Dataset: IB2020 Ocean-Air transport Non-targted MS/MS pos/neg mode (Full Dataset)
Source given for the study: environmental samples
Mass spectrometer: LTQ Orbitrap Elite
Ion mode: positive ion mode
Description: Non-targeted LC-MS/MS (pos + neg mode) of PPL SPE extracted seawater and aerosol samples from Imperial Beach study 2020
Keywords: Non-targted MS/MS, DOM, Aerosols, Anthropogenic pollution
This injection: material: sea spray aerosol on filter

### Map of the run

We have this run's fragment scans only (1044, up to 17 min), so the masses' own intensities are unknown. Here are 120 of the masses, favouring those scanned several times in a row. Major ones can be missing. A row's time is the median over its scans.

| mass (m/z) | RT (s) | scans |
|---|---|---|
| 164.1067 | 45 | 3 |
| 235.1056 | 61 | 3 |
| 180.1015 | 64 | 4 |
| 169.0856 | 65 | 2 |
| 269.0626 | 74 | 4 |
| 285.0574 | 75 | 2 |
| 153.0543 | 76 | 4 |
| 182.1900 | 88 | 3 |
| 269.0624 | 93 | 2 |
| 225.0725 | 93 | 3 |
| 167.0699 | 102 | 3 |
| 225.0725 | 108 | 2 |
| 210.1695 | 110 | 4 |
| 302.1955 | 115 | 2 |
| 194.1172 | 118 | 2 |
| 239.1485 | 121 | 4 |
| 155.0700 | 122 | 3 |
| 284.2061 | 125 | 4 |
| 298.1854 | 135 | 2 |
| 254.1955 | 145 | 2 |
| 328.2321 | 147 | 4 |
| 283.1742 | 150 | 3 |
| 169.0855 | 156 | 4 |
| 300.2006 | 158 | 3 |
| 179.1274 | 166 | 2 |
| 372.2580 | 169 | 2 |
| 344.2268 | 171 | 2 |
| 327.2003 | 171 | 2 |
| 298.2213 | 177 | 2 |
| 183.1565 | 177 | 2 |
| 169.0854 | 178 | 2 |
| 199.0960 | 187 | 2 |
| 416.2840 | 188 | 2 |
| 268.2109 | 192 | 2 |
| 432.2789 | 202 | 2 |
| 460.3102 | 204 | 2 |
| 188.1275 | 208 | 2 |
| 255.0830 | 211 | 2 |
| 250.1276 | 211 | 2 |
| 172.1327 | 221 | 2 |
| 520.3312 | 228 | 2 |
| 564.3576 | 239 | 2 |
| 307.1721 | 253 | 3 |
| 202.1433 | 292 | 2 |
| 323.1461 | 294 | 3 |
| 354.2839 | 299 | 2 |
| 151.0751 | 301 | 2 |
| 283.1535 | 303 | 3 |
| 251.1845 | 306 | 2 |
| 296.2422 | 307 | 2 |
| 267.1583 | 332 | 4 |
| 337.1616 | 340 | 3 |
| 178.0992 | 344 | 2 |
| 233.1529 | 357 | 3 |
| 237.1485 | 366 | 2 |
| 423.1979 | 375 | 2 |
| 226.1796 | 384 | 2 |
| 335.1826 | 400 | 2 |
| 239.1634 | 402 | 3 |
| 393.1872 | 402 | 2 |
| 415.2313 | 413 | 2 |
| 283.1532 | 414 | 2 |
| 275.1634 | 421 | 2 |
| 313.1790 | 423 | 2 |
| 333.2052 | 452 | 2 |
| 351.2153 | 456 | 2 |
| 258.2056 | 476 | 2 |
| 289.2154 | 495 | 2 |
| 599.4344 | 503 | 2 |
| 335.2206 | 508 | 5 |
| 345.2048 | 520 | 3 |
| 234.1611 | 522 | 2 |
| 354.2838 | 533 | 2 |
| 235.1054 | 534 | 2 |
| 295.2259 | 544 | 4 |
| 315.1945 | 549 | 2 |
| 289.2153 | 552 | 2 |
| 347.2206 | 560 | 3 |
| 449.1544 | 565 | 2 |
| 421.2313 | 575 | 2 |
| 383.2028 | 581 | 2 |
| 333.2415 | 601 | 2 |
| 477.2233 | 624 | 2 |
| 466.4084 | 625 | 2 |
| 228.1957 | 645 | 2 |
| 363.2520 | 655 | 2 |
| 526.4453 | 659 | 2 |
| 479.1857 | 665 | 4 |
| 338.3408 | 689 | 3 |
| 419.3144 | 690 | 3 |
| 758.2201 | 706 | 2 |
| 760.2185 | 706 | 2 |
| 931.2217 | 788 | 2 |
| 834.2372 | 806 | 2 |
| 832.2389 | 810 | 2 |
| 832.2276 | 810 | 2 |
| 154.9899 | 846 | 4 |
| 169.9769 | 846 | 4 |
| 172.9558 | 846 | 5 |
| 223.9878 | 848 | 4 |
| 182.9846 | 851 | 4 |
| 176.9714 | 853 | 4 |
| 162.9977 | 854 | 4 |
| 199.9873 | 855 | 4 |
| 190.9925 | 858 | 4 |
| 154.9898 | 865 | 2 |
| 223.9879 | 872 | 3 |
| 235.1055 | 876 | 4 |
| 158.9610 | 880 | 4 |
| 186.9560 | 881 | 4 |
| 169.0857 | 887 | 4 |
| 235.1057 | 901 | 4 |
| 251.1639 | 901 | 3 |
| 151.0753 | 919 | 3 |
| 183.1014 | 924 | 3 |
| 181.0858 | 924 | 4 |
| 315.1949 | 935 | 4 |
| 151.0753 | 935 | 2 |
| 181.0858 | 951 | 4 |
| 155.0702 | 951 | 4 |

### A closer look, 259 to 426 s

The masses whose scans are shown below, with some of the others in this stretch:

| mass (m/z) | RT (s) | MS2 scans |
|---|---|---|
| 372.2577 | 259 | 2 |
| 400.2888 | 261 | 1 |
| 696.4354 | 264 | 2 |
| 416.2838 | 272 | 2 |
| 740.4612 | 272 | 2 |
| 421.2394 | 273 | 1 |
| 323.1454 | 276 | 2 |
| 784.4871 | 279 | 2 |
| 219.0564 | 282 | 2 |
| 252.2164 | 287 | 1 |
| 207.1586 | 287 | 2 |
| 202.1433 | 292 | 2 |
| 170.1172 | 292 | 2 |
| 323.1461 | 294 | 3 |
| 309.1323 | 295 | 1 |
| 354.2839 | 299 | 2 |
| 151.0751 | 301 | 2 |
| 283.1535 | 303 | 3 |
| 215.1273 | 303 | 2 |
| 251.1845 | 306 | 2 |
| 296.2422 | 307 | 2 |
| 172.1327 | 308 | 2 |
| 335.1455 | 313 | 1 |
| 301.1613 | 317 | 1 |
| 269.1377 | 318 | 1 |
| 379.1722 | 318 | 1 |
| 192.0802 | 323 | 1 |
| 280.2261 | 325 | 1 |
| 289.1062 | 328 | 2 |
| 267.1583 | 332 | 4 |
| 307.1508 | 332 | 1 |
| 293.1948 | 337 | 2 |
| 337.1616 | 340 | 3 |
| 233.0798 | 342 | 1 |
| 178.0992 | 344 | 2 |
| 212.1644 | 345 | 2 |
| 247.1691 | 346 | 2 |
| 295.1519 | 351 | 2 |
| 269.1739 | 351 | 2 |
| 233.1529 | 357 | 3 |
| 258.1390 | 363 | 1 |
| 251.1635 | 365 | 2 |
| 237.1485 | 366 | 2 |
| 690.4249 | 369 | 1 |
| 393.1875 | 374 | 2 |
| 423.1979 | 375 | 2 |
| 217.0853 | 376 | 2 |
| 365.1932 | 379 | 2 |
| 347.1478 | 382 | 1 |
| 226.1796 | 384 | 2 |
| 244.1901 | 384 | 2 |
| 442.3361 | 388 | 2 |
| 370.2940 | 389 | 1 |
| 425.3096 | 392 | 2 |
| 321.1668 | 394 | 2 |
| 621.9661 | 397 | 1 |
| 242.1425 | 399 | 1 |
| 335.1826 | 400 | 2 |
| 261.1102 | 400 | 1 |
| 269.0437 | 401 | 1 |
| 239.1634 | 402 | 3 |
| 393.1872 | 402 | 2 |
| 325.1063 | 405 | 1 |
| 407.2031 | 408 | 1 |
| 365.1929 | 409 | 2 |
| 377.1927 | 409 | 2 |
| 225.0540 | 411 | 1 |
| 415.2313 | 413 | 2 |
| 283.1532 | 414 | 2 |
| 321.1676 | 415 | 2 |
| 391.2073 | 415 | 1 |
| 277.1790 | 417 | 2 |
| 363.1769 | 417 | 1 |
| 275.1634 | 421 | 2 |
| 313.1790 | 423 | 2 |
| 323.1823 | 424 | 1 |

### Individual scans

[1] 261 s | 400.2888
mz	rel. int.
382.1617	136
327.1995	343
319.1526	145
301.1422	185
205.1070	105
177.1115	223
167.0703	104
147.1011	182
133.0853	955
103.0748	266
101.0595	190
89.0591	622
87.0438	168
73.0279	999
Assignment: Fragments with one fitting formula: 147.1011 C7H15O3+, 133.0853 C6H13O3+, 103.0748 C5H11O2+, 101.0595 C5H9O2+, 89.0591 C4H9O2+, 87.0438 C4H7O2+, 73.0279 C3H5O2+. Commonly read as 133.0853 (polyethylene glycol unit), 89.0591 (polyethylene glycol unit), though other structures fit.

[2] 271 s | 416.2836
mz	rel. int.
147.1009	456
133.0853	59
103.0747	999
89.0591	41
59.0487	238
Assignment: Likely COCCOCCOCCOCCOCCOCCOCCOCCOC (C18H38O9, [M+NH4]+). Likely class: Organooxygen compounds.
Chance of each structure for C18H38O9 [M+NH4]+:
  COCCOCCOCCOCCOCCOCCOCCOCCOC 0.78
  not listed 0.22
Annotated peaks:
  59.0487 C3H7O+
  89.0591 C4H9O2+ from *COCCOC
  103.0747 C5H11O2+ from *CCOCCOC
  133.0853 C6H13O3+ from *COCCOCCOC
  147.1009 C7H15O3+ from *CCOCCOCCOC

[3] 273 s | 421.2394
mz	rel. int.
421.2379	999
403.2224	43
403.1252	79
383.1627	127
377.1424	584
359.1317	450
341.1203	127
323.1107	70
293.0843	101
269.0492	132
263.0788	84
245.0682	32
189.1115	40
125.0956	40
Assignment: Elutes with scan 2, and together they fit one molecule, C18H38O9, as [M+NH4]+ there and [M+Na]+ here. The ion is then C18H38NaO9+.

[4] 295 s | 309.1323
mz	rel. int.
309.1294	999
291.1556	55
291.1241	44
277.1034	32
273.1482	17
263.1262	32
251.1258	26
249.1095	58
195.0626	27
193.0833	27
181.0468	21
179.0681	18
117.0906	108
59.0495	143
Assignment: Losses from the precursor: CH2O2 to 263.1262. Fragments with one fitting formula: 117.0906 C6H13O2+.

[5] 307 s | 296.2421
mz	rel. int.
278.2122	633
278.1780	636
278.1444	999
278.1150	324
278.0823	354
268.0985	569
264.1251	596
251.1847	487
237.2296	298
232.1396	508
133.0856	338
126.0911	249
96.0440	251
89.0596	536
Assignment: Composition C14H34NO5+; not identified further. A better scan would help confirm this.

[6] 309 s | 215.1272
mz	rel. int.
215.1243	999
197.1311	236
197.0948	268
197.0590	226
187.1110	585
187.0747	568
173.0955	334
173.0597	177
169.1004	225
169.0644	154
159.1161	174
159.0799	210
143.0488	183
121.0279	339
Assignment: Tentative composition C11H19O4+. This ion alone may not settle the call.

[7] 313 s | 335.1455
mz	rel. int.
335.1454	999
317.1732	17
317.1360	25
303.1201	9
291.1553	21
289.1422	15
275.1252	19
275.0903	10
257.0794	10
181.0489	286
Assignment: Likely formula C16H24O6 ([M+Na]+, ion C16H24NaO6+).
Annotated peaks:
  181.0489 C9H9O4+
  275.1252 C14H20NaO4+ (loss of C2H4O2)
  291.1553 C15H24NaO4+ (loss of CO2)
  335.1454 C16H24NaO6+ (precursor)

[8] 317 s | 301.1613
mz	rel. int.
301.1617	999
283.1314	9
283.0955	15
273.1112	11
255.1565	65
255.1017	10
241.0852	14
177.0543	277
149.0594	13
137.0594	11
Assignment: Composition C13H26NaO6+; not identified further. This ion alone may not settle the call.

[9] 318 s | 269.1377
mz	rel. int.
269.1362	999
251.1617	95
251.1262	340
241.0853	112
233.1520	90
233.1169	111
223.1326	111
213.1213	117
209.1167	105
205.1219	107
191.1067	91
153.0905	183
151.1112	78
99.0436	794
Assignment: Likely formula C14H20O5 ([M+H]+, ion C14H21O5+).
Annotated peaks:
  99.0436 C5H7O2+
  151.1112 C10H15O+
  153.0905 C9H13O2+
  191.1067 C12H15O2+ (loss of C2H6O3)
  205.1219 C13H17O2+ (loss of CH2O2 + H2O)
  209.1167 C12H17O3+ (loss of C2H4O2)
  223.1326 C13H19O3+ (loss of CH2O2)
  233.1169 C14H17O3+ (loss of 2 H2O)
  251.1262 C14H19O4+ (loss of H2O)
  269.1362 C14H21O5+ (precursor)

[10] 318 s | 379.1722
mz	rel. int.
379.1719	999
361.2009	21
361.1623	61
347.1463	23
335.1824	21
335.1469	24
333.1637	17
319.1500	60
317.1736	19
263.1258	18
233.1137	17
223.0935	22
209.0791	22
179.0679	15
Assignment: Likely formula C18H28O7 ([M+Na]+, ion C18H28NaO7+).
Annotated peaks:
  179.0679 C8H12NaO3+
  209.0791 C11H13O4+
  223.0935 C10H16NaO4+
  233.1137 C12H18NaO3+
  319.1500 C16H24NaO5+ (loss of C2H4O2)
  335.1824 C17H28NaO5+ (loss of CO2)
  347.1463 C17H24NaO6+ (loss of CH4O)
  379.1719 C18H28NaO7+ (precursor)

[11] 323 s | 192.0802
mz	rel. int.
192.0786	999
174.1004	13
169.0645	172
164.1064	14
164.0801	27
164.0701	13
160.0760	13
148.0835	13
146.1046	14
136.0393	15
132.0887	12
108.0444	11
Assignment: Unknown.

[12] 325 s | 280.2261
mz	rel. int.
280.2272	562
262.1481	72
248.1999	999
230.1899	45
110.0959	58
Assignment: Losses from the precursor: CH4O to 248.1999. Tentative formulas, best first: C17H30NO2+ 0.90. The first would be C17H29NO2 as [M+H]+. Under C17H30NO2+: peaks explained: 248.1999 C16H26NO+, 230.1899 C16H24N+, 110.0959 C7H12N+.

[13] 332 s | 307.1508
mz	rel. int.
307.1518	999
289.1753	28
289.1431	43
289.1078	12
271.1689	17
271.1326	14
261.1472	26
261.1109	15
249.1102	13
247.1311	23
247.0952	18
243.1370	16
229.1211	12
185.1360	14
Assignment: Tentative composition C15H24NaO5+. The call may need more than this one scan.

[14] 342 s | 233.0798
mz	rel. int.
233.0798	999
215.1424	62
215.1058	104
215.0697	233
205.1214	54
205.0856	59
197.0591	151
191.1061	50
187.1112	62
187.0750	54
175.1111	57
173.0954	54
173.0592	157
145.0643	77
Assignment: Composition C13H13O4+; not identified further.
Annotated peaks:
  145.0643 C10H9O+ (loss of C3H4O3)
  173.0592 C11H9O2+ (loss of C2H4O2)
  187.0750 C12H11O2+ (loss of CH2O2)
  197.0591 C13H9O2+ (loss of 2 H2O)
  205.0856 C12H13O3+ (loss of CO)
  215.0697 C13H11O3+ (loss of H2O)
  233.0798 C13H13O4+ (precursor)

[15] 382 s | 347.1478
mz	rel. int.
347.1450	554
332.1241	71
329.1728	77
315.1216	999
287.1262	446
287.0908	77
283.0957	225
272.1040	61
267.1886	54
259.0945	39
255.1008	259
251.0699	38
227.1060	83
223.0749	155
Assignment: Composition C19H23O6+; not identified further.
Annotated peaks:
  227.1060 C15H15O2+
  255.1008 C16H15O3+ (loss of C3H8O3)
  283.0957 C17H15O4+
  287.0908 C16H15O5+ (loss of C3H8O)
  287.1262 C17H19O4+ (loss of C2H4O2)
  315.1216 C18H19O5+ (loss of CH4O)
  347.1450 C19H23O6+ (precursor)

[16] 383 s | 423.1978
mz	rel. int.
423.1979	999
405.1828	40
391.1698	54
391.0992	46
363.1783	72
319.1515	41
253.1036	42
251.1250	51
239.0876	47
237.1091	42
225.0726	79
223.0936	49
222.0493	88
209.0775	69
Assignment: Composition C20H32NaO8+; not identified further.
Annotated peaks:
  209.0775 C9H14NaO4+
  222.0493 C9H11NaO5+•
  223.0936 C10H16NaO4+
  225.0726 C9H14NaO5+
  237.1091 C11H18NaO4+
  239.0876 C10H16NaO5+
  251.1250 C12H20NaO4+
  253.1036 C11H18NaO5+
  363.1783 C20H27O6+
  423.1979 C20H32NaO8+ (precursor)

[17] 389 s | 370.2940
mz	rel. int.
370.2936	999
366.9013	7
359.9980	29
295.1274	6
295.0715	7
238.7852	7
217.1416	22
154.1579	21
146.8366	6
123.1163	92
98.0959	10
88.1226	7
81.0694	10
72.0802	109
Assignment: Composition C21H40NO4+; not identified further. Likely class: Fatty Acyls.
Annotated peaks:
  72.0802 C4H10N+
  81.0694 C6H9+
  98.0959 C6H12N+
  123.1163 C9H15+
  154.1579 C10H20N+
  370.2936 C21H40NO4+ (precursor)

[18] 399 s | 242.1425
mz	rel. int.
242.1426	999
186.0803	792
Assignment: Terbutryn, CCNc1nc(NC(C)(C)C)nc(SC)n1; C10H19N5S, [M+H]+. No standard was run. Likely class: Triazines.
Chance of each structure for C10H19N5S [M+H]+:
  Terbutryn, CCNc1nc(NC(C)(C)C)nc(SC)n1 0.94
  not listed 0.06
Annotated peaks:
  186.0803 C6H12N5S+ from *Nc1nc(NCC)nc(SC)n1
  242.1426 C10H20N5S+ (precursor)

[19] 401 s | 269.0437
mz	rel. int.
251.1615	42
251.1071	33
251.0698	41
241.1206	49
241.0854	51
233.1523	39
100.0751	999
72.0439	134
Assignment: Fragments with one fitting formula: 100.0751 C5H10NO+, 72.0439 C3H6NO+.

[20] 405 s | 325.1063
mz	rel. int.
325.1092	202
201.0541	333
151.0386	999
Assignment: Composition C19H17O5+; not identified further.
Annotated peaks:
  151.0386 C8H7O3+
  201.0541 C12H9O3+
  325.1092 C19H17O5+ (precursor)

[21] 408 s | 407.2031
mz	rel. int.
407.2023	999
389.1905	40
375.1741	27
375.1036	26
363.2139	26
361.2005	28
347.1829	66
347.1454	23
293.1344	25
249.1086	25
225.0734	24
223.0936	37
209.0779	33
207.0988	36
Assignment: Likely formula C20H32O7 ([M+Na]+, ion C20H32NaO7+).
Annotated peaks:
  207.0988 C10H16NaO3+
  209.0779 C9H14NaO4+
  223.0936 C10H16NaO4+
  225.0734 C9H14NaO5+
  249.1086 C12H18NaO4+
  293.1344 C14H22NaO5+
  347.1454 C17H24NaO6+ (loss of C3H8O)
  363.2139 C19H32NaO5+ (loss of CO2)
  407.2023 C20H32NaO7+ (precursor)

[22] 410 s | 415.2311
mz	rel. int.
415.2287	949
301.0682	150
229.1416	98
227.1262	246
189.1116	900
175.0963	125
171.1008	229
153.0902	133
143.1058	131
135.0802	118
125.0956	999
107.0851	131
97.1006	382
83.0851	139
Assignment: Tentative formulas, best first: C21H35O8+ 0.51. The first would be C21H34O8 as [M+H]+. Under C21H35O8+: assigned ions: 227.1262 C12H19O4+, 189.1116 C9H17O4+, 175.0963 C8H15O4+, 171.1008 C9H15O3+, 153.0902 C9H13O2+, 143.1058 C8H15O2+, 135.0802 C9H11O+, 125.0956 C8H13O+, 107.0851 C8H11+, 97.1006 C7H13+, 83.0851 C6H11+.

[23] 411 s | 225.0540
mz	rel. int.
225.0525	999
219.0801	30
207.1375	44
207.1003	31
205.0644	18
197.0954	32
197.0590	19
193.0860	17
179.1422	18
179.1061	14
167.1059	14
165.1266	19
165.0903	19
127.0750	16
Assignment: Losses from the precursor: CO to 197.0590. Fragments with one fitting formula: 127.0750 C7H11O2+.

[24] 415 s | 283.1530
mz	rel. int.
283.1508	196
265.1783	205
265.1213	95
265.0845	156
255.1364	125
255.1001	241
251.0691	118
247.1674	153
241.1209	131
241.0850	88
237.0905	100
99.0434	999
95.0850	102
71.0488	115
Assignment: Composition C15H23O5+; not identified further. A better scan would help confirm this.

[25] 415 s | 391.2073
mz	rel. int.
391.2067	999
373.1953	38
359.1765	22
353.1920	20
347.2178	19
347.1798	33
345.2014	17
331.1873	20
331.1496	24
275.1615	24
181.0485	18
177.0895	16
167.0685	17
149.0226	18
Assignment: Tentative composition C20H32NaO6+. A better scan would help confirm this.
Annotated peaks:
  149.0226 C8H5O3+
  177.0895 C11H13O2+
  181.0485 C9H9O4+
  275.1615 C15H24NaO3+
  331.1496 C17H24NaO5+ (loss of C3H8O)
  331.1873 C18H28NaO4+ (loss of C2H4O2)
  347.2178 C19H32NaO4+ (loss of CO2)
  353.1920 C17H30NaO6+ (loss of C3H2)
  391.2067 C20H32NaO6+ (precursor)

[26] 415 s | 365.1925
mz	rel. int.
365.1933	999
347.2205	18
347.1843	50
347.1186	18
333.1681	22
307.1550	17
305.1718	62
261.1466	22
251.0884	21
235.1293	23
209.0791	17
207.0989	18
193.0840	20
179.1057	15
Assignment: Tentative composition C18H30NaO6+.

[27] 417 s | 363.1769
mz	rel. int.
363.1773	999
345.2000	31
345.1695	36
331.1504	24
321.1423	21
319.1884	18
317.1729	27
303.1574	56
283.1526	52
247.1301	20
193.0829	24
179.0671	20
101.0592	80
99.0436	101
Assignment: Tentative composition C18H28NaO6+. A better scan would help confirm this.
Annotated peaks:
  99.0436 C5H7O2+
  101.0592 C5H9O2+
  179.0671 C8H12NaO3+
  193.0829 C9H14NaO3+
  247.1301 C13H20NaO3+
  283.1526 C15H23O5+ (loss of C3H5NaO)
  303.1574 C18H23O4+
  331.1504 C17H24NaO5+ (loss of CH4O)
  363.1773 C18H28NaO6+ (precursor)

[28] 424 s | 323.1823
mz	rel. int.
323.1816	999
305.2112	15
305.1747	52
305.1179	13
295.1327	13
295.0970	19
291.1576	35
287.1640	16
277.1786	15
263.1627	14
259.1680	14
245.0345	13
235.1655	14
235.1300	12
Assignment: Tentative composition C16H28NaO5+. A better scan would help confirm this.

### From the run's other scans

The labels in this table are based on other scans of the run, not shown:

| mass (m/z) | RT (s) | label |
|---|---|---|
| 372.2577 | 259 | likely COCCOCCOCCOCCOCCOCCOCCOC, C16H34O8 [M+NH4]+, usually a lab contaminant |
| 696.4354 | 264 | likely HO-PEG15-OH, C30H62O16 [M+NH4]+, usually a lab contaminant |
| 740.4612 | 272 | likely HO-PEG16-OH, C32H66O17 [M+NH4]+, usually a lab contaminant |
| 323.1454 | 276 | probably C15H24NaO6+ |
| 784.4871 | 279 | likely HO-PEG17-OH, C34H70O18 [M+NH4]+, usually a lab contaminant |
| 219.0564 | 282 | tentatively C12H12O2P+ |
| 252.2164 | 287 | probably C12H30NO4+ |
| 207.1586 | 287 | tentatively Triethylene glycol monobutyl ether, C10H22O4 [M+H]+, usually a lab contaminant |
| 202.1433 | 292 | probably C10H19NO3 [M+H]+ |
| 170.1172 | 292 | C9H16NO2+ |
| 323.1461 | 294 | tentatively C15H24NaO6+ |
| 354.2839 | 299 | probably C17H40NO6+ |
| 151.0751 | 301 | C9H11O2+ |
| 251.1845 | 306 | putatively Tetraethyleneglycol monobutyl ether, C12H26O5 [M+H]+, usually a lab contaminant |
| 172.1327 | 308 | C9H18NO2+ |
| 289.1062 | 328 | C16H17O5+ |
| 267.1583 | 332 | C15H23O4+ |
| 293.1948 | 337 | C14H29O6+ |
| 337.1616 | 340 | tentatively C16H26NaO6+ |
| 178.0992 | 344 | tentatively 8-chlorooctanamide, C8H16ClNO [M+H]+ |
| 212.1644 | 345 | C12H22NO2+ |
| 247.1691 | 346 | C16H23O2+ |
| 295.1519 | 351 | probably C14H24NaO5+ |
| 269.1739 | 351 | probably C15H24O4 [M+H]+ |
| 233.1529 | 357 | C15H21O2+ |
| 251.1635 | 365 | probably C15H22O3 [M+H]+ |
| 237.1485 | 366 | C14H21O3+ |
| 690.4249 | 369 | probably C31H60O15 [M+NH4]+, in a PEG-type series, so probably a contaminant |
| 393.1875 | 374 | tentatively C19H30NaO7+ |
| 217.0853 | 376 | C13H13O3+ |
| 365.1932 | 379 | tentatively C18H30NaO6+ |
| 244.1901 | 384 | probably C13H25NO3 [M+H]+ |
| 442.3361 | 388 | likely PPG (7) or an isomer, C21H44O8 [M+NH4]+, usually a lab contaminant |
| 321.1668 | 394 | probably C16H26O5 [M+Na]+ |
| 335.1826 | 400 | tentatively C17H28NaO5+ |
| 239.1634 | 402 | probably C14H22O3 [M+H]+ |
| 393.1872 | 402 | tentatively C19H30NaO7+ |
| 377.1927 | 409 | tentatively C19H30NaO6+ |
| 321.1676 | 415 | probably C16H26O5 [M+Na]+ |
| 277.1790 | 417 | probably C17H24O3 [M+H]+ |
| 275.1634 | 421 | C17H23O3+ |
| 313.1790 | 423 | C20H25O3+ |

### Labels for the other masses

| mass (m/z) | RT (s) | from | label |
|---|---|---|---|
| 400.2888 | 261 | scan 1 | no label |
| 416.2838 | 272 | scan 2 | likely COCCOCCOCCOCCOCCOCCOCCOCCOC, C18H38O9 [M+NH4]+, usually a lab contaminant |
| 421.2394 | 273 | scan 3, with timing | probably [M+Na]+ of the molecule that gives 416.2838 (likely COCCOCCOCCOCCOCCOCCOCCOCCOC), usually a lab contaminant |
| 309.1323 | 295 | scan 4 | no label |
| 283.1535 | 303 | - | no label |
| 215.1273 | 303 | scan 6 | tentatively C11H19O4+ |
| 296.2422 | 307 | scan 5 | probably C14H34NO5+ |
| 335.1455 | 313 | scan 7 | probably C16H24O6 [M+Na]+ |
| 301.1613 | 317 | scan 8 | probably C13H26NaO6+ |
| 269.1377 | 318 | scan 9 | probably C14H20O5 [M+H]+ |
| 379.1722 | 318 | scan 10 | probably C18H28O7 [M+Na]+ |
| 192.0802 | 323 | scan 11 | no label |
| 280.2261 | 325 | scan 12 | no label |
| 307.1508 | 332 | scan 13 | tentatively C15H24NaO5+ |
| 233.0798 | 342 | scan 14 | C13H13O4+ |
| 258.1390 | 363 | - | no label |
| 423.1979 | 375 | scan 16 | C20H32NaO8+ |
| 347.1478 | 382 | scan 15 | C19H23O6+ |
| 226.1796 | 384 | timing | probably [M+H-H2O]+ of the molecule that gives 244.1901 (C13H25NO3) |
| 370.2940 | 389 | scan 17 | C21H40NO4+ |
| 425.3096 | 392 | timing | probably [M+H]+ of the molecule that gives 442.3361 (likely PPG (7) or an isomer), usually a lab contaminant |
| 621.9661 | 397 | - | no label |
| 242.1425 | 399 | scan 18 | Terbutryn, C10H19N5S [M+H]+ |
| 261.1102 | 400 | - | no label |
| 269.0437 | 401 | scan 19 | no label |
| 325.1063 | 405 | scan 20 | C19H17O5+ |
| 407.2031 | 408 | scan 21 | probably C20H32O7 [M+Na]+ |
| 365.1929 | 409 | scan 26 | tentatively C18H30NaO6+ |
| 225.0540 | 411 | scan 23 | no label |
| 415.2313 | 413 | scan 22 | no label |
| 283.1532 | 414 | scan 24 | probably C15H23O5+ |
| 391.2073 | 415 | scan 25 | tentatively C20H32NaO6+ |
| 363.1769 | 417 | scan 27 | tentatively C18H28NaO6+ |
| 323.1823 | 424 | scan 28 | tentatively C16H28NaO5+ |

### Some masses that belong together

- At 272 s, 2 masses probably come from one molecule, likely COCCOCCOCCOCCOCCOCCOCCOCCOC (C18H38O9), usually a lab contaminant: 416.2838 [M+NH4]+ and 421.2394 [M+Na]+.
- At 384 s, 2 masses probably come from one molecule, C13H25NO3: 244.1901 [M+H]+ and 226.1796 [M+H-H2O]+.
- At 388 s, 2 masses probably come from one molecule, likely PPG (7) or an isomer (C21H44O8), usually a lab contaminant: 442.3361 [M+NH4]+ and 425.3096 [M+H]+.